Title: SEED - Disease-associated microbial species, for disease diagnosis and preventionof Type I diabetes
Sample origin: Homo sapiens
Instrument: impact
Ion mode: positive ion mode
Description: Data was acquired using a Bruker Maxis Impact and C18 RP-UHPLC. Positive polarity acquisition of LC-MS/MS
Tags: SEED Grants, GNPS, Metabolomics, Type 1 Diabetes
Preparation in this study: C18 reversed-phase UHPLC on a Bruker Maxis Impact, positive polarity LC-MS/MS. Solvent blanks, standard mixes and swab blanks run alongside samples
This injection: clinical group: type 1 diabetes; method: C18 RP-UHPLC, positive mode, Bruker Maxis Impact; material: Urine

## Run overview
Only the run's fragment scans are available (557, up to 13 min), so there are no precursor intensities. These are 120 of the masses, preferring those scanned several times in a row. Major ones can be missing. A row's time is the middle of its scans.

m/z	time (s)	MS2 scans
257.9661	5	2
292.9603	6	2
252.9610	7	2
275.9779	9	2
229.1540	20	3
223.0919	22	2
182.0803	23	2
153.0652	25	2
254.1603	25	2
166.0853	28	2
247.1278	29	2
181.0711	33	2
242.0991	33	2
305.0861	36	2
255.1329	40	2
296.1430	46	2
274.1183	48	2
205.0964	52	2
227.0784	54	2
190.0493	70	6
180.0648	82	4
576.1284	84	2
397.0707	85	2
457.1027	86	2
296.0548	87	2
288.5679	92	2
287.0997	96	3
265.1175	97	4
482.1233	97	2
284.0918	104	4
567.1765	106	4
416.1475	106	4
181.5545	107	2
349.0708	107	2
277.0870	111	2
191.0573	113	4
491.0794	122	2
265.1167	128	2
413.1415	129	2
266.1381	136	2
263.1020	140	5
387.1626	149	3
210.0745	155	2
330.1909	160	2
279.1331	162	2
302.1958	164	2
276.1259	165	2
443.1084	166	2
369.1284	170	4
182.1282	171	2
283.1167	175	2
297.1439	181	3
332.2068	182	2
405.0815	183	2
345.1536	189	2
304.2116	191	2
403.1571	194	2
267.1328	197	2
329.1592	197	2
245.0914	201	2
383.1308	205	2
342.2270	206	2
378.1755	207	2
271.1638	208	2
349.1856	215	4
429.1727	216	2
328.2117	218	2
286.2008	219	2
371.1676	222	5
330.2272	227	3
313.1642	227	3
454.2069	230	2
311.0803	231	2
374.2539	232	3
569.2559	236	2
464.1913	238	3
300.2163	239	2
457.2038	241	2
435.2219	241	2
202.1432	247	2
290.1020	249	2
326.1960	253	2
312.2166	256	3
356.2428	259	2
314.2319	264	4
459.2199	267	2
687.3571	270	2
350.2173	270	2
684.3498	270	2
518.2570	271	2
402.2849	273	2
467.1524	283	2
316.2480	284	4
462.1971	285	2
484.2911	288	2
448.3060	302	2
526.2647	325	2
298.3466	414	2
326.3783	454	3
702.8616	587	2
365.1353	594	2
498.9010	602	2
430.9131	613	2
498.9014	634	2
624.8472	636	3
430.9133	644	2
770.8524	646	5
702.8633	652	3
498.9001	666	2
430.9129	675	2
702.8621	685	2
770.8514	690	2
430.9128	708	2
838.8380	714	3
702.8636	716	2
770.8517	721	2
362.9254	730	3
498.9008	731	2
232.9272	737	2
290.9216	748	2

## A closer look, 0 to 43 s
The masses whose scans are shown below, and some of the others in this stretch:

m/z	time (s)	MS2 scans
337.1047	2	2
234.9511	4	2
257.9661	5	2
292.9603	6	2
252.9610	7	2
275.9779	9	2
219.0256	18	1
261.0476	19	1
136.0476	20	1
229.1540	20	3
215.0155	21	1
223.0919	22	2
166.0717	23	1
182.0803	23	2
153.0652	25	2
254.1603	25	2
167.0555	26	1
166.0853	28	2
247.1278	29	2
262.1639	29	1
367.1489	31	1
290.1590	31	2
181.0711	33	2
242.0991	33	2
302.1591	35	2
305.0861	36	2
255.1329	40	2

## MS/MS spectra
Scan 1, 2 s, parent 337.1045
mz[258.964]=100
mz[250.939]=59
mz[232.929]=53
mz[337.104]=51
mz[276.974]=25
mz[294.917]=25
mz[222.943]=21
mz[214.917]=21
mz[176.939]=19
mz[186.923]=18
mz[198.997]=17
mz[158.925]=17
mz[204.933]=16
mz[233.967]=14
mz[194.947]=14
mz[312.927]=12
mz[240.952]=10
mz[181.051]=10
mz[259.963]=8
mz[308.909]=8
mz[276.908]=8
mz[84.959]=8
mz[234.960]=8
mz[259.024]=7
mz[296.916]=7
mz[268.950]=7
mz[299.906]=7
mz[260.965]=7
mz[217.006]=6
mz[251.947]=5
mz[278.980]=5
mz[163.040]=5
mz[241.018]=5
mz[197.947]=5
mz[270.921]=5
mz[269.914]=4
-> Ion formula probably C18H18NaO5+. Another ion of the same compound would help confirm this. Some main peaks are unassigned, so the spectrum may be mixed.

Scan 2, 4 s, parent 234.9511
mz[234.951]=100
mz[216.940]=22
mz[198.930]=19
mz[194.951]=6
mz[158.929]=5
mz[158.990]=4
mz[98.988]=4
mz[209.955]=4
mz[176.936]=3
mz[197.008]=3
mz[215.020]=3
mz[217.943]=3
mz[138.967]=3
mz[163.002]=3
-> Reads as inorganic or metal-containing ion. Estimated probability 0.80.

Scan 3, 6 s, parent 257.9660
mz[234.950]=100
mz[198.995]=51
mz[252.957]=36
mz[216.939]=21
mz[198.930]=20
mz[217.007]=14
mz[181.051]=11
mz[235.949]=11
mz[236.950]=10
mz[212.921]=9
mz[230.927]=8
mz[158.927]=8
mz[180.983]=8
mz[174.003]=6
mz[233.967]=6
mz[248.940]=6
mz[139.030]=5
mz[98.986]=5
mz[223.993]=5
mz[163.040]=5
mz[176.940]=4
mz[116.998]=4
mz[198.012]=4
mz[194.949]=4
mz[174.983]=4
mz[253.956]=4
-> Reads as inorganic or metal-containing ion. Estimated probability 0.80.

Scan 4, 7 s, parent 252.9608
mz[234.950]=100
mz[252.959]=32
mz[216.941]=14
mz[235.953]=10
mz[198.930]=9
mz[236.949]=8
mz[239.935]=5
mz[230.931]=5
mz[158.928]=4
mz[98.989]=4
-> Reads as inorganic or metal-containing ion. Estimated probability 0.80.

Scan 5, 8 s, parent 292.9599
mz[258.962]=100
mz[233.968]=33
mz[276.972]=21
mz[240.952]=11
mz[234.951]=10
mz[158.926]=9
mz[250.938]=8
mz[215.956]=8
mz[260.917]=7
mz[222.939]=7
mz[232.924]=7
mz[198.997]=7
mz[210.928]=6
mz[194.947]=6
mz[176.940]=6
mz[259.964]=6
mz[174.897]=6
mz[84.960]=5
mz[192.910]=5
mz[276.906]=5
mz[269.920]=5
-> Reads as inorganic or metal-containing ion. Estimated probability 0.80.

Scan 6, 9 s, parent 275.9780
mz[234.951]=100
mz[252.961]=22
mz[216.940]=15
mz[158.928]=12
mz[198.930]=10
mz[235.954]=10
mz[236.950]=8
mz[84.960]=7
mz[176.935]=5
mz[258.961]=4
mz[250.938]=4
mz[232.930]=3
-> Reads as inorganic or metal-containing ion. Estimated probability 0.80.

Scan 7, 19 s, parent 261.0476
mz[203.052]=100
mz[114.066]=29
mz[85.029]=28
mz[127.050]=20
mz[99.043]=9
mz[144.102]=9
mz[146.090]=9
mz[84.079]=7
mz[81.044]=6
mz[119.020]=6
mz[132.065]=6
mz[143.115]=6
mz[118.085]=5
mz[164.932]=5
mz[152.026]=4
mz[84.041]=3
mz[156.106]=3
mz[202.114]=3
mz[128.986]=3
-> Ion formula probably C7H14KN2O6+. Another ion of the same compound would help confirm this. Some main peaks are unassigned, so the spectrum may be mixed.

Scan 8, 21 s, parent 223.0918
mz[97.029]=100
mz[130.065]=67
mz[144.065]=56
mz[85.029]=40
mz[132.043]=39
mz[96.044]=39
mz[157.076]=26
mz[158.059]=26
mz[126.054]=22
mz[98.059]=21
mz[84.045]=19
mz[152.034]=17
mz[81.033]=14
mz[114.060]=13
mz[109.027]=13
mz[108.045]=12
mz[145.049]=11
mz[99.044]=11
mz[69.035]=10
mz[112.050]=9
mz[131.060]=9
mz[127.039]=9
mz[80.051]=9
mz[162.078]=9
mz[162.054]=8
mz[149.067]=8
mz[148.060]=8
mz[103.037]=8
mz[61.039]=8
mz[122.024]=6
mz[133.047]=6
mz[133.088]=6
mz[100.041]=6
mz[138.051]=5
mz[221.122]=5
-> Ion C7H15N2O6+, likely [M+H]+ of C7H14N2O6; structure open. Estimated probability 0.98. Likely class: Organooxygen compounds.
Possible structures for C7H14N2O6 [M+H]+ (probability):
NC(=O)NC1C(O)C(O)OC(CO)C1O (in silico) 9%
NC(=O)NC1OC(CO)C(O)C(O)C1O 5%
[(2S,3R,4R,5R)-2,3,4,5,6-pentahydroxyhexylidene]urea, NC(=O)N=CC(O)C(O)C(O)C(O)CO 5%
something else 81%
Peak assignments:
m/z 69.035 C4H5O+ (loss of C3H10N2O5)
m/z 80.051 C5H6N+
m/z 81.033 C5H5O+
m/z 84.045 C4H6NO+ (loss of C3H9NO5)
m/z 85.029 C4H5O2+ (loss of C3H10N2O4)
m/z 96.044 C5H6NO+
m/z 97.029 C5H5O2+
m/z 98.059 C5H8NO+ (loss of C2H7NO5)
m/z 99.044 C5H7O2+ (loss of C2H8N2O4)
m/z 103.037 C4H7O3+ (loss of C3H8N2O3)
m/z 108.045 C6H6NO+
m/z 109.027 C6H5O2+
m/z 122.024 C6H4NO2+
m/z 126.054 C6H8NO2+
m/z 127.039 C6H7O3+
m/z 144.065 C6H10NO3+ (loss of CH5NO3)
m/z 145.049 C6H9O4+ (loss of CH6N2O2)
m/z 148.060 C5H10NO4+ (loss of C2H5NO2)
m/z 152.034 C7H6NO3+

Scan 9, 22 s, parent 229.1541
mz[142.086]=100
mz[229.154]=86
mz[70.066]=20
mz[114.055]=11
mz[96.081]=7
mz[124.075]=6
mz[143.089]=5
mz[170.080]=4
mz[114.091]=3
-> [M]+ of C11H21N2O3; best candidate, uncertain: Tmap, CC(C(=O)N1CCCC1C(=O)[O-])[N+](C)(C)C. Estimated probability 0.68.
Possible structures (probability):
Tmap, CC(C(=O)N1CCCC1C(=O)[O-])[N+](C)(C)C as [M]+ 68%
C[N+](C)(C)CCC(=O)N1CCCC1C(=O)O as [M]+ (in silico) 3%
something else 29%
Peak assignments:
m/z 70.066 C4H8N+ (loss of C7H13NO3)
m/z 96.081 C6H10N+ (loss of C5H11NO3)
m/z 114.055 C5H8NO2+ (loss of C6H13NO)
m/z 124.075 C7H10NO+ (loss of C4H11NO2)
m/z 142.086 C7H12NO2+ (loss of C4H9NO)
m/z 229.154 C11H21N2O3+ (precursor)

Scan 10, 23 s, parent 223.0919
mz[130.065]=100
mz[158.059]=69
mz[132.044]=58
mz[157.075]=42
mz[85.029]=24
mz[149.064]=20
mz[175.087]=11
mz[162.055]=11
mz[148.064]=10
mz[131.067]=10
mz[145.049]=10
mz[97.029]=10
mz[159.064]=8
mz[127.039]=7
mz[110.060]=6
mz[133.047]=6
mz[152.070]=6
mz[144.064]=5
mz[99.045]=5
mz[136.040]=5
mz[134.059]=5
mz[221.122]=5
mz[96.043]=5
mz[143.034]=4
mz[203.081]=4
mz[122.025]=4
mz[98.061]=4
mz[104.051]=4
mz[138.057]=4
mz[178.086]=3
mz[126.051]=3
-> The ion is C7H15N2O6+. A better scan would help confirm this. Some main peaks are unassigned, so the spectrum may be mixed.

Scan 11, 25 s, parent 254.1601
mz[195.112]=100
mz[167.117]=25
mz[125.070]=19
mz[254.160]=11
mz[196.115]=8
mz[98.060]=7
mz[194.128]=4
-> Tentatively Verpacamide A, NC(N)=NCCCC1NC(=O)C2CCCN2C1=O or a related isomer (C11H19N5O2, [M+H]+). Estimated probability 0.59. Likely class: Carboxylic acids and derivatives.
Peak assignments:
m/z 98.060 C5H8NO+ (loss of C6H12N4O)
m/z 125.070 C6H9N2O+ (loss of C5H11N3O)
m/z 167.117 C9H15N2O+ (loss of C2H5N3O)
m/z 195.112 C10H15N2O2+ (loss of CH5N3)
m/z 254.160 C11H20N5O2+ (precursor)

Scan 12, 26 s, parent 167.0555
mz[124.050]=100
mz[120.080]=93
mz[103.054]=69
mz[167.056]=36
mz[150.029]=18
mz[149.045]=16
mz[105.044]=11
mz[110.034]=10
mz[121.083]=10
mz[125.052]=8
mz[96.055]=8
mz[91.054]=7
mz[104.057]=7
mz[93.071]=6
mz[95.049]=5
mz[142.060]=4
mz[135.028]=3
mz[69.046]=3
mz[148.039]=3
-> Ion C6H7N4O2+, likely [M+H]+ of C6H6N4O2; structure open.

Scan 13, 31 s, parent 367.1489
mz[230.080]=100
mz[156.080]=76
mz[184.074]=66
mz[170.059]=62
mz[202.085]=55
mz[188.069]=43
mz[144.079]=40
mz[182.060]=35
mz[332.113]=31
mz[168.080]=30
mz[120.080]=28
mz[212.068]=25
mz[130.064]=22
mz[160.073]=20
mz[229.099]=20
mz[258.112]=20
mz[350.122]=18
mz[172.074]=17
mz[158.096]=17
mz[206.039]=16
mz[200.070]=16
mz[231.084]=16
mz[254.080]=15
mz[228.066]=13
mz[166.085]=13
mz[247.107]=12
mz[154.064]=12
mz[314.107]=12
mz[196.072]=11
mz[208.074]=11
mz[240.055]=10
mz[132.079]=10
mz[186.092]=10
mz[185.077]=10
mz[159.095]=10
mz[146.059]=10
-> Precursor loses NH3 to 350.122. Tentative formulas, best first: C17H23N2O7+ 0.33.

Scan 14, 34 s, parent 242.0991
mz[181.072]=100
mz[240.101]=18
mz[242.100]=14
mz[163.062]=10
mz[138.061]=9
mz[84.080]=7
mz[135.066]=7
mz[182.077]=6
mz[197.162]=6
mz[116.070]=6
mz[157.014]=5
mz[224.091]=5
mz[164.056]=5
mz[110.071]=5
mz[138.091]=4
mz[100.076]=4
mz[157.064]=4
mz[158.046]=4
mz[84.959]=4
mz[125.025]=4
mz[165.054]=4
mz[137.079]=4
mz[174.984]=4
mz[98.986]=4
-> Ion formula probably C9H17NNaO5+. Another ion of the same compound would help confirm this.

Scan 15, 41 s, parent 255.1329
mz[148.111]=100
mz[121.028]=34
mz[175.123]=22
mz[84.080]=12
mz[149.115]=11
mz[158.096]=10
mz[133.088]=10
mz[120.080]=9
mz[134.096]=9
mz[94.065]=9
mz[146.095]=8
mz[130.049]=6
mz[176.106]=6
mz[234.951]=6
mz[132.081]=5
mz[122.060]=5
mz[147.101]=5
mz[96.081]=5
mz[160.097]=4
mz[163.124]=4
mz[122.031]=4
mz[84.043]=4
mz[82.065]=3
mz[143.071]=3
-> Ion C12H19N2O4+, likely [M+H]+ of C12H18N2O4; structure open. Estimated probability 0.88.
Peak assignments:
m/z 84.080 C5H10N+ (loss of C7H9NO4)
m/z 94.065 C6H8N+ (loss of C6H11NO4)
m/z 96.081 C6H10N+ (loss of C6H9NO4)
m/z 120.080 C8H10N+ (loss of C4H9NO4)
m/z 121.028 C7H5O2+ (loss of C5H14N2O2)
m/z 122.060 C7H8NO+ (loss of C5H11NO3)
m/z 130.049 C5H8NO3+ (loss of C7H11NO)
m/z 132.081 C9H10N+ (loss of C3H9NO4)
m/z 134.096 C9H12N+ (loss of C3H7NO4)
m/z 146.095 C10H12N+ (loss of C2H7NO4)
m/z 147.101 C7H15O3+ (loss of C5H4N2O)
m/z 148.111 C10H14N+ (loss of C2H5NO4)
m/z 158.096 C11H12N+
m/z 160.097 C7H14NO3+ (loss of C5H5NO)
m/z 163.124 C10H15N2+ (loss of C2H4O4)
m/z 175.123 C11H15N2+ (loss of CH4O4)
m/z 176.106 C11H14NO+ (loss of CH5NO3)

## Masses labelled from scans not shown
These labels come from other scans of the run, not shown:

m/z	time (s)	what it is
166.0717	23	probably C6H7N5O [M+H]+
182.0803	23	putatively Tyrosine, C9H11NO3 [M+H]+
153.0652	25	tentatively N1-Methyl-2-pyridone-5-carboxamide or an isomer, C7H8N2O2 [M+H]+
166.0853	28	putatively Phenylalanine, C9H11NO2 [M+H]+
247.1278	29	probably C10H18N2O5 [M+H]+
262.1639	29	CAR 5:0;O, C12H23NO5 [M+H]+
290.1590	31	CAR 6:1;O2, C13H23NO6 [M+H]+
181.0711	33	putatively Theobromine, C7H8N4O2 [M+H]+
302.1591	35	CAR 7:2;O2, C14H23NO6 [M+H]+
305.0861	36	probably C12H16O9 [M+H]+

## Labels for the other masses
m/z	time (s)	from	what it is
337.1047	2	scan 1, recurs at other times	tentatively C18H18NaO5+ (the spectrum may be mixed) (perhaps background, or a peak's tail)
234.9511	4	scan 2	probably an inorganic or metal-containing ion
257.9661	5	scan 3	probably an inorganic or metal-containing ion
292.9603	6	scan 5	probably an inorganic or metal-containing ion
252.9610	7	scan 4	probably an inorganic or metal-containing ion
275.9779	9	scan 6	probably an inorganic or metal-containing ion
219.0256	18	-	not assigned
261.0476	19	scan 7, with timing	probably [M+K]+ of the molecule that gives 223.0919 (C7H14N2O6)
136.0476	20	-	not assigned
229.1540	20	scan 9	tentatively Tmap, C11H21N2O3 [M]+
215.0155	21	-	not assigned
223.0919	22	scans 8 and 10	probably C7H14N2O6 [M+H]+
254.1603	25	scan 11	tentatively Verpacamide A or an isomer, C11H19N5O2 [M+H]+
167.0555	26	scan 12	probably C6H6N4O2 [M+H]+
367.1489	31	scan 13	not assigned
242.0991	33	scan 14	tentatively C9H17NNaO5+
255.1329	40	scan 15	probably C12H18N2O4 [M+H]+

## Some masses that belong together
- At 22 s, 2 masses probably come from one molecule, C7H14N2O6: 223.0919 [M+H]+ and 261.0476 [M+K]+.